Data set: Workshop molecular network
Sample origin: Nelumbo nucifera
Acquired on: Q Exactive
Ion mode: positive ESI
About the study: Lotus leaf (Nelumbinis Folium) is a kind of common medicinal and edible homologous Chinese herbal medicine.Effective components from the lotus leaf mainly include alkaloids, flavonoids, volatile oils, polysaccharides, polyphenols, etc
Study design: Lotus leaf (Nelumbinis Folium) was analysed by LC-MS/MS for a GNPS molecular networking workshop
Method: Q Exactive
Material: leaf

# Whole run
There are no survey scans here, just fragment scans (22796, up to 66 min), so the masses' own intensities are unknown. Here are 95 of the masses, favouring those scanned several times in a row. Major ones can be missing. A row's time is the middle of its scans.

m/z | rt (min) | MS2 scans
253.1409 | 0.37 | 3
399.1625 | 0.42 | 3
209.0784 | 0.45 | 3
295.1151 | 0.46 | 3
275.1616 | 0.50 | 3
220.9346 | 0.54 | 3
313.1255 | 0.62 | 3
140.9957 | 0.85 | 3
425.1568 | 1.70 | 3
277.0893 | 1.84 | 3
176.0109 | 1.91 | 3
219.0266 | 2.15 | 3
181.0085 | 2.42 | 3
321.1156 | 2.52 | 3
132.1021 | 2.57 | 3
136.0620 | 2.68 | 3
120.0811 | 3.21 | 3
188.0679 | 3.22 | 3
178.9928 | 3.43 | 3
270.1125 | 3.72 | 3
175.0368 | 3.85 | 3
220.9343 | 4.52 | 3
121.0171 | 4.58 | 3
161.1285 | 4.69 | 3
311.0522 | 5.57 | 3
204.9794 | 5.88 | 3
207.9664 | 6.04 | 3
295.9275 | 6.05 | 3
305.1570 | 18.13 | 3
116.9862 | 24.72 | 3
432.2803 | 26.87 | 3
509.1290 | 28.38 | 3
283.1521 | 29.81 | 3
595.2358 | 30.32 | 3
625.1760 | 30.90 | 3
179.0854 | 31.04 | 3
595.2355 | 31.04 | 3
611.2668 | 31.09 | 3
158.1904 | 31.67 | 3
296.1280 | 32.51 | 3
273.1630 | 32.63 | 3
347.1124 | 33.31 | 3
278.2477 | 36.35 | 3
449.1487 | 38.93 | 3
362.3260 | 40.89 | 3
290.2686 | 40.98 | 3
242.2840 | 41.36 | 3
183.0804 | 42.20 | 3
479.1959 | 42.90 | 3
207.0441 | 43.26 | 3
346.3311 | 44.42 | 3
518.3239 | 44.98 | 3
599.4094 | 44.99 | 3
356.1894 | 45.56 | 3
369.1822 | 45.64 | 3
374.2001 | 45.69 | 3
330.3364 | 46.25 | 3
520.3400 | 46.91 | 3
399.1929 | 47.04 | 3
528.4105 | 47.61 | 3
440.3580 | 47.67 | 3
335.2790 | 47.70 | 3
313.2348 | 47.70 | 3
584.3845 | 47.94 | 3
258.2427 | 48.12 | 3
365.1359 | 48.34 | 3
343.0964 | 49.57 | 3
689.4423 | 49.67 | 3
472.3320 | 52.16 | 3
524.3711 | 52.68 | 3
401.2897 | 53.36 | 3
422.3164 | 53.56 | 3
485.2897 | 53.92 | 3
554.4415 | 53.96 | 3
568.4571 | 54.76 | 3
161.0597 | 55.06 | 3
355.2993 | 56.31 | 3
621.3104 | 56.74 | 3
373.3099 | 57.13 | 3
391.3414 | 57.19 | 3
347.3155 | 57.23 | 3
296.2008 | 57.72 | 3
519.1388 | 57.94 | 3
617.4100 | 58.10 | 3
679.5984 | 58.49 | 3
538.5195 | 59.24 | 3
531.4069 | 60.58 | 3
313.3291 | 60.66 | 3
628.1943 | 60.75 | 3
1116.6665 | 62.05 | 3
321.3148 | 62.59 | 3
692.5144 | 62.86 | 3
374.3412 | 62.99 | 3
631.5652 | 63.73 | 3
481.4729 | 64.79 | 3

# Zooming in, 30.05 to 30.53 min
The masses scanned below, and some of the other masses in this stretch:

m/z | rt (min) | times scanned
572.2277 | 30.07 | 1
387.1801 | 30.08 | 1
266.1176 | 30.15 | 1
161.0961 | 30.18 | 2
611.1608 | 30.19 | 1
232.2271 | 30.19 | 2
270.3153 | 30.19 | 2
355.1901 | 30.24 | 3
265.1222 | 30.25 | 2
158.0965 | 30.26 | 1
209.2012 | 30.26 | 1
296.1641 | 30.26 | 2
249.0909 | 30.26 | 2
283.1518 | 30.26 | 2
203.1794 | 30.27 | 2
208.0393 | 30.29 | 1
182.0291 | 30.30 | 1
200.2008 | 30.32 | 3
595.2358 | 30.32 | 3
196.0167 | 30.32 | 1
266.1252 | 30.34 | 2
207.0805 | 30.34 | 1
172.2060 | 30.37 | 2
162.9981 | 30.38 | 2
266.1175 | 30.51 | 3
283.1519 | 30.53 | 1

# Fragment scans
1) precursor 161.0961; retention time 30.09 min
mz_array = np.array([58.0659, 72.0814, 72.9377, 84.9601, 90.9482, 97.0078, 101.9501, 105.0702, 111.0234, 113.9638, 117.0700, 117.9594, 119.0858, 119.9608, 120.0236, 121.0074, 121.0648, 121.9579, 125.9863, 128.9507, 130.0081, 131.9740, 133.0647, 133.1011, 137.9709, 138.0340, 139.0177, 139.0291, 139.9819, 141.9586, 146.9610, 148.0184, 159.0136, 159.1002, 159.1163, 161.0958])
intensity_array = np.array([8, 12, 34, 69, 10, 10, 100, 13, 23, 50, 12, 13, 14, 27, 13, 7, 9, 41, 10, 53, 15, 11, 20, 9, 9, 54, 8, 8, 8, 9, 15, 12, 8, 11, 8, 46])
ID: Best ion formula, uncertain: C11H13O+. This spectrum alone may not be enough to confirm it. Much of the strong signal is not assigned to this ion.

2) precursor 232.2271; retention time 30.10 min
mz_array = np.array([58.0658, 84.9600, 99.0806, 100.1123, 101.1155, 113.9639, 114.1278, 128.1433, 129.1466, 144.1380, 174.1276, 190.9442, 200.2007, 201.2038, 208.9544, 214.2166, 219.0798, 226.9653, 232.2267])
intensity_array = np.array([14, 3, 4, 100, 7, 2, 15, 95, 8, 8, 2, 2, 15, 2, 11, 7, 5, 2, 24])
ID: Best ion formula, uncertain: C13H30NO2+.
Peak assignments:
  m/z 58.0658 C3H8N+
  m/z 100.1123 C6H14N+
  m/z 114.1278 C7H16N+
  m/z 128.1433 C8H18N+
  m/z 144.1380 C8H18NO+ (C5H12O lost)
  m/z 200.2007 C12H26NO+ (CH4O lost)
  m/z 214.2166 C13H28NO+ (H2O lost)
  m/z 232.2267 precursor

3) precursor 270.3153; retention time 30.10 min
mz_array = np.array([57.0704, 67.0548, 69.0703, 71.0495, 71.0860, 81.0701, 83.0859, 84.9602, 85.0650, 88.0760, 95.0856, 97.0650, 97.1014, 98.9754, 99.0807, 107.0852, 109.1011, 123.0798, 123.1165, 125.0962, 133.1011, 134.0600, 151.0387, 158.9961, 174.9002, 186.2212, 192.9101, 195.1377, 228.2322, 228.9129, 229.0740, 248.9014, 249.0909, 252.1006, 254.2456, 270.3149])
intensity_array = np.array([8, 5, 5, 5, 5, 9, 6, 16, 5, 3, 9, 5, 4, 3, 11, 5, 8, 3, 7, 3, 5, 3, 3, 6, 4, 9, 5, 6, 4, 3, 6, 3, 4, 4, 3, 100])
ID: Best ion formula, uncertain: C18H40N+.

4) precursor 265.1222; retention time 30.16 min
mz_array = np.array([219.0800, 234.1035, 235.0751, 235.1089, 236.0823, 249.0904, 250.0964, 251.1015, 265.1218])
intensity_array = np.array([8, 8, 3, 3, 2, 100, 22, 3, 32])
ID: The ion is C18H17O2+. Possibly formed in the source.
Peak assignments:
  m/z 219.0800 C16H11O+ (C2H6O lost)
  m/z 249.0904 C17H13O2+ (CH4 lost)
  m/z 265.1218 precursor

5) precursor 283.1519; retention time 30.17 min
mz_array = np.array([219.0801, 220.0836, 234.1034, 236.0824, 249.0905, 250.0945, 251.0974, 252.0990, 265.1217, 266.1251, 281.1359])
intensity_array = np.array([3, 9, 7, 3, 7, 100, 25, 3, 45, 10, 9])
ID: Probably not a sample metabolite as such: calcium adduct ion, CaC13H27N2S+.

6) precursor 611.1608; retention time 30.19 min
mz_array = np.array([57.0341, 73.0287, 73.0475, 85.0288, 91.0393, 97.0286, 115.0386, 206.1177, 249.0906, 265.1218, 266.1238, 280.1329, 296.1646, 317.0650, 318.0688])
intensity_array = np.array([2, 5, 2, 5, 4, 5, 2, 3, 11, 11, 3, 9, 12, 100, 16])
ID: The ion is C27H31O16+. Likely class: Flavonoids.
Peak assignments:
  m/z 73.0287 C3H5O2+
  m/z 85.0288 C4H5O2+
  m/z 97.0286 C5H5O2+
  m/z 249.0906 C17H13O2+
  m/z 265.1218 C18H17O2+
  m/z 317.0650 C16H13O7+

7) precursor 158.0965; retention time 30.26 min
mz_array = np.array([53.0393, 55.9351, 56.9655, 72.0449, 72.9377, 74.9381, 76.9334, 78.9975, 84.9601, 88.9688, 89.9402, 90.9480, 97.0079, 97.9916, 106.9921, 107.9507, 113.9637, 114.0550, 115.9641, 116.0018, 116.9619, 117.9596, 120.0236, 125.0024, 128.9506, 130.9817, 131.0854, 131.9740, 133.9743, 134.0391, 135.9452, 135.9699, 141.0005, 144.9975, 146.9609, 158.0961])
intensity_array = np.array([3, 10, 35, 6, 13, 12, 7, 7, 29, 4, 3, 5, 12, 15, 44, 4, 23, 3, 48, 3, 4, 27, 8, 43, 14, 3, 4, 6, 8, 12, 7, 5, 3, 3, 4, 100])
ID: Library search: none. Formula: undetermined. Small ions: 131.0854 C10H11+.

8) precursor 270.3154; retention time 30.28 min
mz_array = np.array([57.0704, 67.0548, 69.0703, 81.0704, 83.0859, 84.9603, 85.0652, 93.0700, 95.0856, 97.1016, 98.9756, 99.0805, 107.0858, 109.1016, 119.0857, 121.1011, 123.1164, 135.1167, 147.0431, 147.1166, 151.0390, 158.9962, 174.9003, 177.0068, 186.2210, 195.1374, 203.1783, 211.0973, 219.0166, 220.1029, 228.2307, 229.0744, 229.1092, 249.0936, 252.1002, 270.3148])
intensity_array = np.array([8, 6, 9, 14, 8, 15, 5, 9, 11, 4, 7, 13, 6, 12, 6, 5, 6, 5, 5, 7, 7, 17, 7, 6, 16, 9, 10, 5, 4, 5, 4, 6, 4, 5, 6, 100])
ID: Best ion formula, uncertain: C18H40N+.

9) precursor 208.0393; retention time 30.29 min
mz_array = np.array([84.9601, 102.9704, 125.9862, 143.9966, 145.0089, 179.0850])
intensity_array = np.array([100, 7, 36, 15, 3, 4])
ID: Likely inorganic or metal-containing ion.

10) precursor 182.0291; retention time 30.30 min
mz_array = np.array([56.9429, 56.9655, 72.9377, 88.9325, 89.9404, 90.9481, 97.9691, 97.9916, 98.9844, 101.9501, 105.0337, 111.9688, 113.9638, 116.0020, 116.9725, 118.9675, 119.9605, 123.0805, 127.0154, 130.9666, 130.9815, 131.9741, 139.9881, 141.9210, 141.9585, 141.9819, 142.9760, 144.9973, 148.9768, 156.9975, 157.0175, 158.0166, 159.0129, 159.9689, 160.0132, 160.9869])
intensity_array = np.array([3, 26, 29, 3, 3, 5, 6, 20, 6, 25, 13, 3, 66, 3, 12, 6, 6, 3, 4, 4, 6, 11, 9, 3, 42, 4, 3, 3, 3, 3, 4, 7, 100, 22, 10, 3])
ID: Likely inorganic or metal-containing ion.

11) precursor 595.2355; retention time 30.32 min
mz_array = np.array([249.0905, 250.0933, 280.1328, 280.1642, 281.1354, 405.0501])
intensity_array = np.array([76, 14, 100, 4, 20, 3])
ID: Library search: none. Formula: undetermined.

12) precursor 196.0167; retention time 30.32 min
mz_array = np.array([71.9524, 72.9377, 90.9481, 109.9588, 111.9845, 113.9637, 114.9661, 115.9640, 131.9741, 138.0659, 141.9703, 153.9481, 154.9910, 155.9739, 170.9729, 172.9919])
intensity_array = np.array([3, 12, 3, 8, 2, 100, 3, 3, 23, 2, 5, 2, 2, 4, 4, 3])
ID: Likely inorganic or metal-containing ion.

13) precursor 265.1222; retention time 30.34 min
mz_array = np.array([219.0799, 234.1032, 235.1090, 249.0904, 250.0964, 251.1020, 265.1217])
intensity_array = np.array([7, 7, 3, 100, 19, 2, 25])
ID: The ion is C18H17O2+. Possibly formed in the source.
Peak assignments:
  m/z 219.0799 C16H11O+ (C2H6O lost)
  m/z 249.0904 C17H13O2+ (CH4 lost)
  m/z 265.1217 precursor

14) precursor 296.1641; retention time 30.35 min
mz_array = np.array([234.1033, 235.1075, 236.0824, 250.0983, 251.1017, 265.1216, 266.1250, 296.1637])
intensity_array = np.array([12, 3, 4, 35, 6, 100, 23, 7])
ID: The ion is C19H22NO2+. Likely class: Aporphines.
Peak assignments:
  m/z 234.1033 C17H14O+•
  m/z 250.0983 C17H14O2+•
  m/z 265.1216 C18H17O2+ (CH5N lost)
  m/z 296.1637 precursor

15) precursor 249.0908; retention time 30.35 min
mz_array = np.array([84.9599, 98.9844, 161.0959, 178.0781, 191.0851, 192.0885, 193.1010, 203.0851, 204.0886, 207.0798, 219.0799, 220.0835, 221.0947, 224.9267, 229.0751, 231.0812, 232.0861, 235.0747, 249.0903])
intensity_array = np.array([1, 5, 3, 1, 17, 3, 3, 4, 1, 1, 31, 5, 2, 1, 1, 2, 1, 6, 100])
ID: The ion is C17H13O2+.
Peak assignments:
  m/z 191.0851 C15H11+ (C2H2O2 lost)
  m/z 193.1010 C15H13+ (C2O2 lost)
  m/z 203.0851 C16H11+ (CH2O2 lost)
  m/z 219.0799 C16H11O+ (CH2O lost)
  m/z 231.0812 C17H11O+ (H2O lost)
  m/z 235.0747 C16H11O2+ (CH2 lost)
  m/z 249.0903 precursor

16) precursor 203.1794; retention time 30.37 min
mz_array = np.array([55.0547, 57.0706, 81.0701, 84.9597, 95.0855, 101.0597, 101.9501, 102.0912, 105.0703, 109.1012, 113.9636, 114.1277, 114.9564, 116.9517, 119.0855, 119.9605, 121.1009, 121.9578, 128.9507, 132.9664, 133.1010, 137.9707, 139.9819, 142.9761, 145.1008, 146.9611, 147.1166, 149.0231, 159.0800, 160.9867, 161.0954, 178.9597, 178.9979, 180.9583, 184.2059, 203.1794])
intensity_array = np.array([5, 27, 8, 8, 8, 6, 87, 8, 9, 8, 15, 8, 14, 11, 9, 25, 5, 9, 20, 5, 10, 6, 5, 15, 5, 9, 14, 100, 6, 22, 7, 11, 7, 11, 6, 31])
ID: Best ion formula, uncertain: C15H23+. Much of the strong signal is not assigned to this ion.

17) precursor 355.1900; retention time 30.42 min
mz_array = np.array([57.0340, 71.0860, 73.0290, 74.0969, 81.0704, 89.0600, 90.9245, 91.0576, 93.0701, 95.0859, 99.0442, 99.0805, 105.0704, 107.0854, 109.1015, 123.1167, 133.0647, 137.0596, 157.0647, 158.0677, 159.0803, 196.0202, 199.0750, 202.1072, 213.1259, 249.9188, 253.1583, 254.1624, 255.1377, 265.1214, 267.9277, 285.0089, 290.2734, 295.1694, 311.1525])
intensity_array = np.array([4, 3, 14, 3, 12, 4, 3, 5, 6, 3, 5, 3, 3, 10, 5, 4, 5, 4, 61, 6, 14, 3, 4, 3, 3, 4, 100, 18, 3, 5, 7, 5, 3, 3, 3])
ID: C22H27O4+; most likely C22H26O4 as [M+H]+. No structure assigned. Likely class: Steroids and steroid derivatives.
Ranked candidates for C22H26O4 [M+H]+:
  CC(=O)Oc1ccc2c(c1)CCC1C2=CCC2(C)C(OC(C)=O)CCC12 (22%)
  something else (78%)
Peak assignments:
  m/z 73.0290 C3H5O2+
  m/z 81.0704 C6H9+
  m/z 93.0701 C7H9+
  m/z 99.0442 C5H7O2+
  m/z 107.0854 C8H11+
  m/z 109.1015 C8H13+
  m/z 123.1167 C9H15+
  m/z 133.0647 C9H9O+
  m/z 157.0647 C11H9O+
  m/z 159.0803 C11H11O+
  m/z 199.0750 C13H11O2+
  m/z 253.1583 C18H21O+

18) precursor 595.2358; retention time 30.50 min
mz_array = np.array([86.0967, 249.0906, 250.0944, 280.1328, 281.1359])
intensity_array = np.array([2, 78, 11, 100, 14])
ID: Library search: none. Formula: undetermined.

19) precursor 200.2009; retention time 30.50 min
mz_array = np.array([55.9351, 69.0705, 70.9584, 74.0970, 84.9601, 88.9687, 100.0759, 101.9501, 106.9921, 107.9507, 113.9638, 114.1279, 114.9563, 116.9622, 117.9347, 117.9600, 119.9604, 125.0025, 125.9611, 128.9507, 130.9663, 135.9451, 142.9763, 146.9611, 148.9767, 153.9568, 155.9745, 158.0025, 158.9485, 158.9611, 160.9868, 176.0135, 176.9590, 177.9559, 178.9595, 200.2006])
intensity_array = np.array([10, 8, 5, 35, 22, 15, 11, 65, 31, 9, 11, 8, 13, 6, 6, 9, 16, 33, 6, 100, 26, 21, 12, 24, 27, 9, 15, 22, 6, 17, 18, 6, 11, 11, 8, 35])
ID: C12H26NO+; most likely C12H25NO as [M+H]+. No structure assigned. Much of the strong signal is not assigned to this ion.

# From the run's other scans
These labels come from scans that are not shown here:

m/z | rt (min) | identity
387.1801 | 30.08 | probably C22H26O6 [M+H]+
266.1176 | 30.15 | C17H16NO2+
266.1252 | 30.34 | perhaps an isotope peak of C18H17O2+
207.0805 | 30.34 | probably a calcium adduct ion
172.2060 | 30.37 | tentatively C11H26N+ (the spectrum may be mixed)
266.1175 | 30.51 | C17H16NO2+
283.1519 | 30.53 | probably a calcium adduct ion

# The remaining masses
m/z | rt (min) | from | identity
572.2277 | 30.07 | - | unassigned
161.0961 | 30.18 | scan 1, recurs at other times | tentatively C11H13O+ (the spectrum may be mixed) (perhaps background, or a peak's tail)
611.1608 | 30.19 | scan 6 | C27H31O16+
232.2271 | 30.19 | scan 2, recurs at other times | tentatively C13H30NO2+ (perhaps background, or a peak's tail)
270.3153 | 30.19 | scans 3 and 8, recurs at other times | tentatively C18H40N+ (perhaps background, or a peak's tail)
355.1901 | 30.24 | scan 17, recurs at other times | probably C22H26O4 [M+H]+ (perhaps background, or a peak's tail)
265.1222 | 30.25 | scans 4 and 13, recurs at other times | C18H17O2+ (perhaps background, or a peak's tail)
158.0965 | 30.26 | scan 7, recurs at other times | unassigned (perhaps background, or a peak's tail)
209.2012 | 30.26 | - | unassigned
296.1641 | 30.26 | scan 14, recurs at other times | C19H22NO2+ (perhaps background, or a peak's tail)
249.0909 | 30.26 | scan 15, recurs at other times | C17H13O2+ (perhaps background, or a peak's tail)
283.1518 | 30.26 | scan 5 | probably a calcium adduct ion
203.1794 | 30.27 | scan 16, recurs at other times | tentatively C15H23+ (the spectrum may be mixed) (perhaps background, or a peak's tail)
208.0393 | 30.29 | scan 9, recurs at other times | probably an inorganic or metal-containing ion (perhaps background, or a peak's tail)
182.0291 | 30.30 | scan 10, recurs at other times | probably an inorganic or metal-containing ion (perhaps background, or a peak's tail)
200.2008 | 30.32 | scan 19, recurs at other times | probably C12H25NO [M+H]+ (the spectrum may be mixed) (perhaps background, or a peak's tail)
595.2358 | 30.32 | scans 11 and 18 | unassigned
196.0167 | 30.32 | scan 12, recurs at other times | probably an inorganic or metal-containing ion (perhaps background, or a peak's tail)
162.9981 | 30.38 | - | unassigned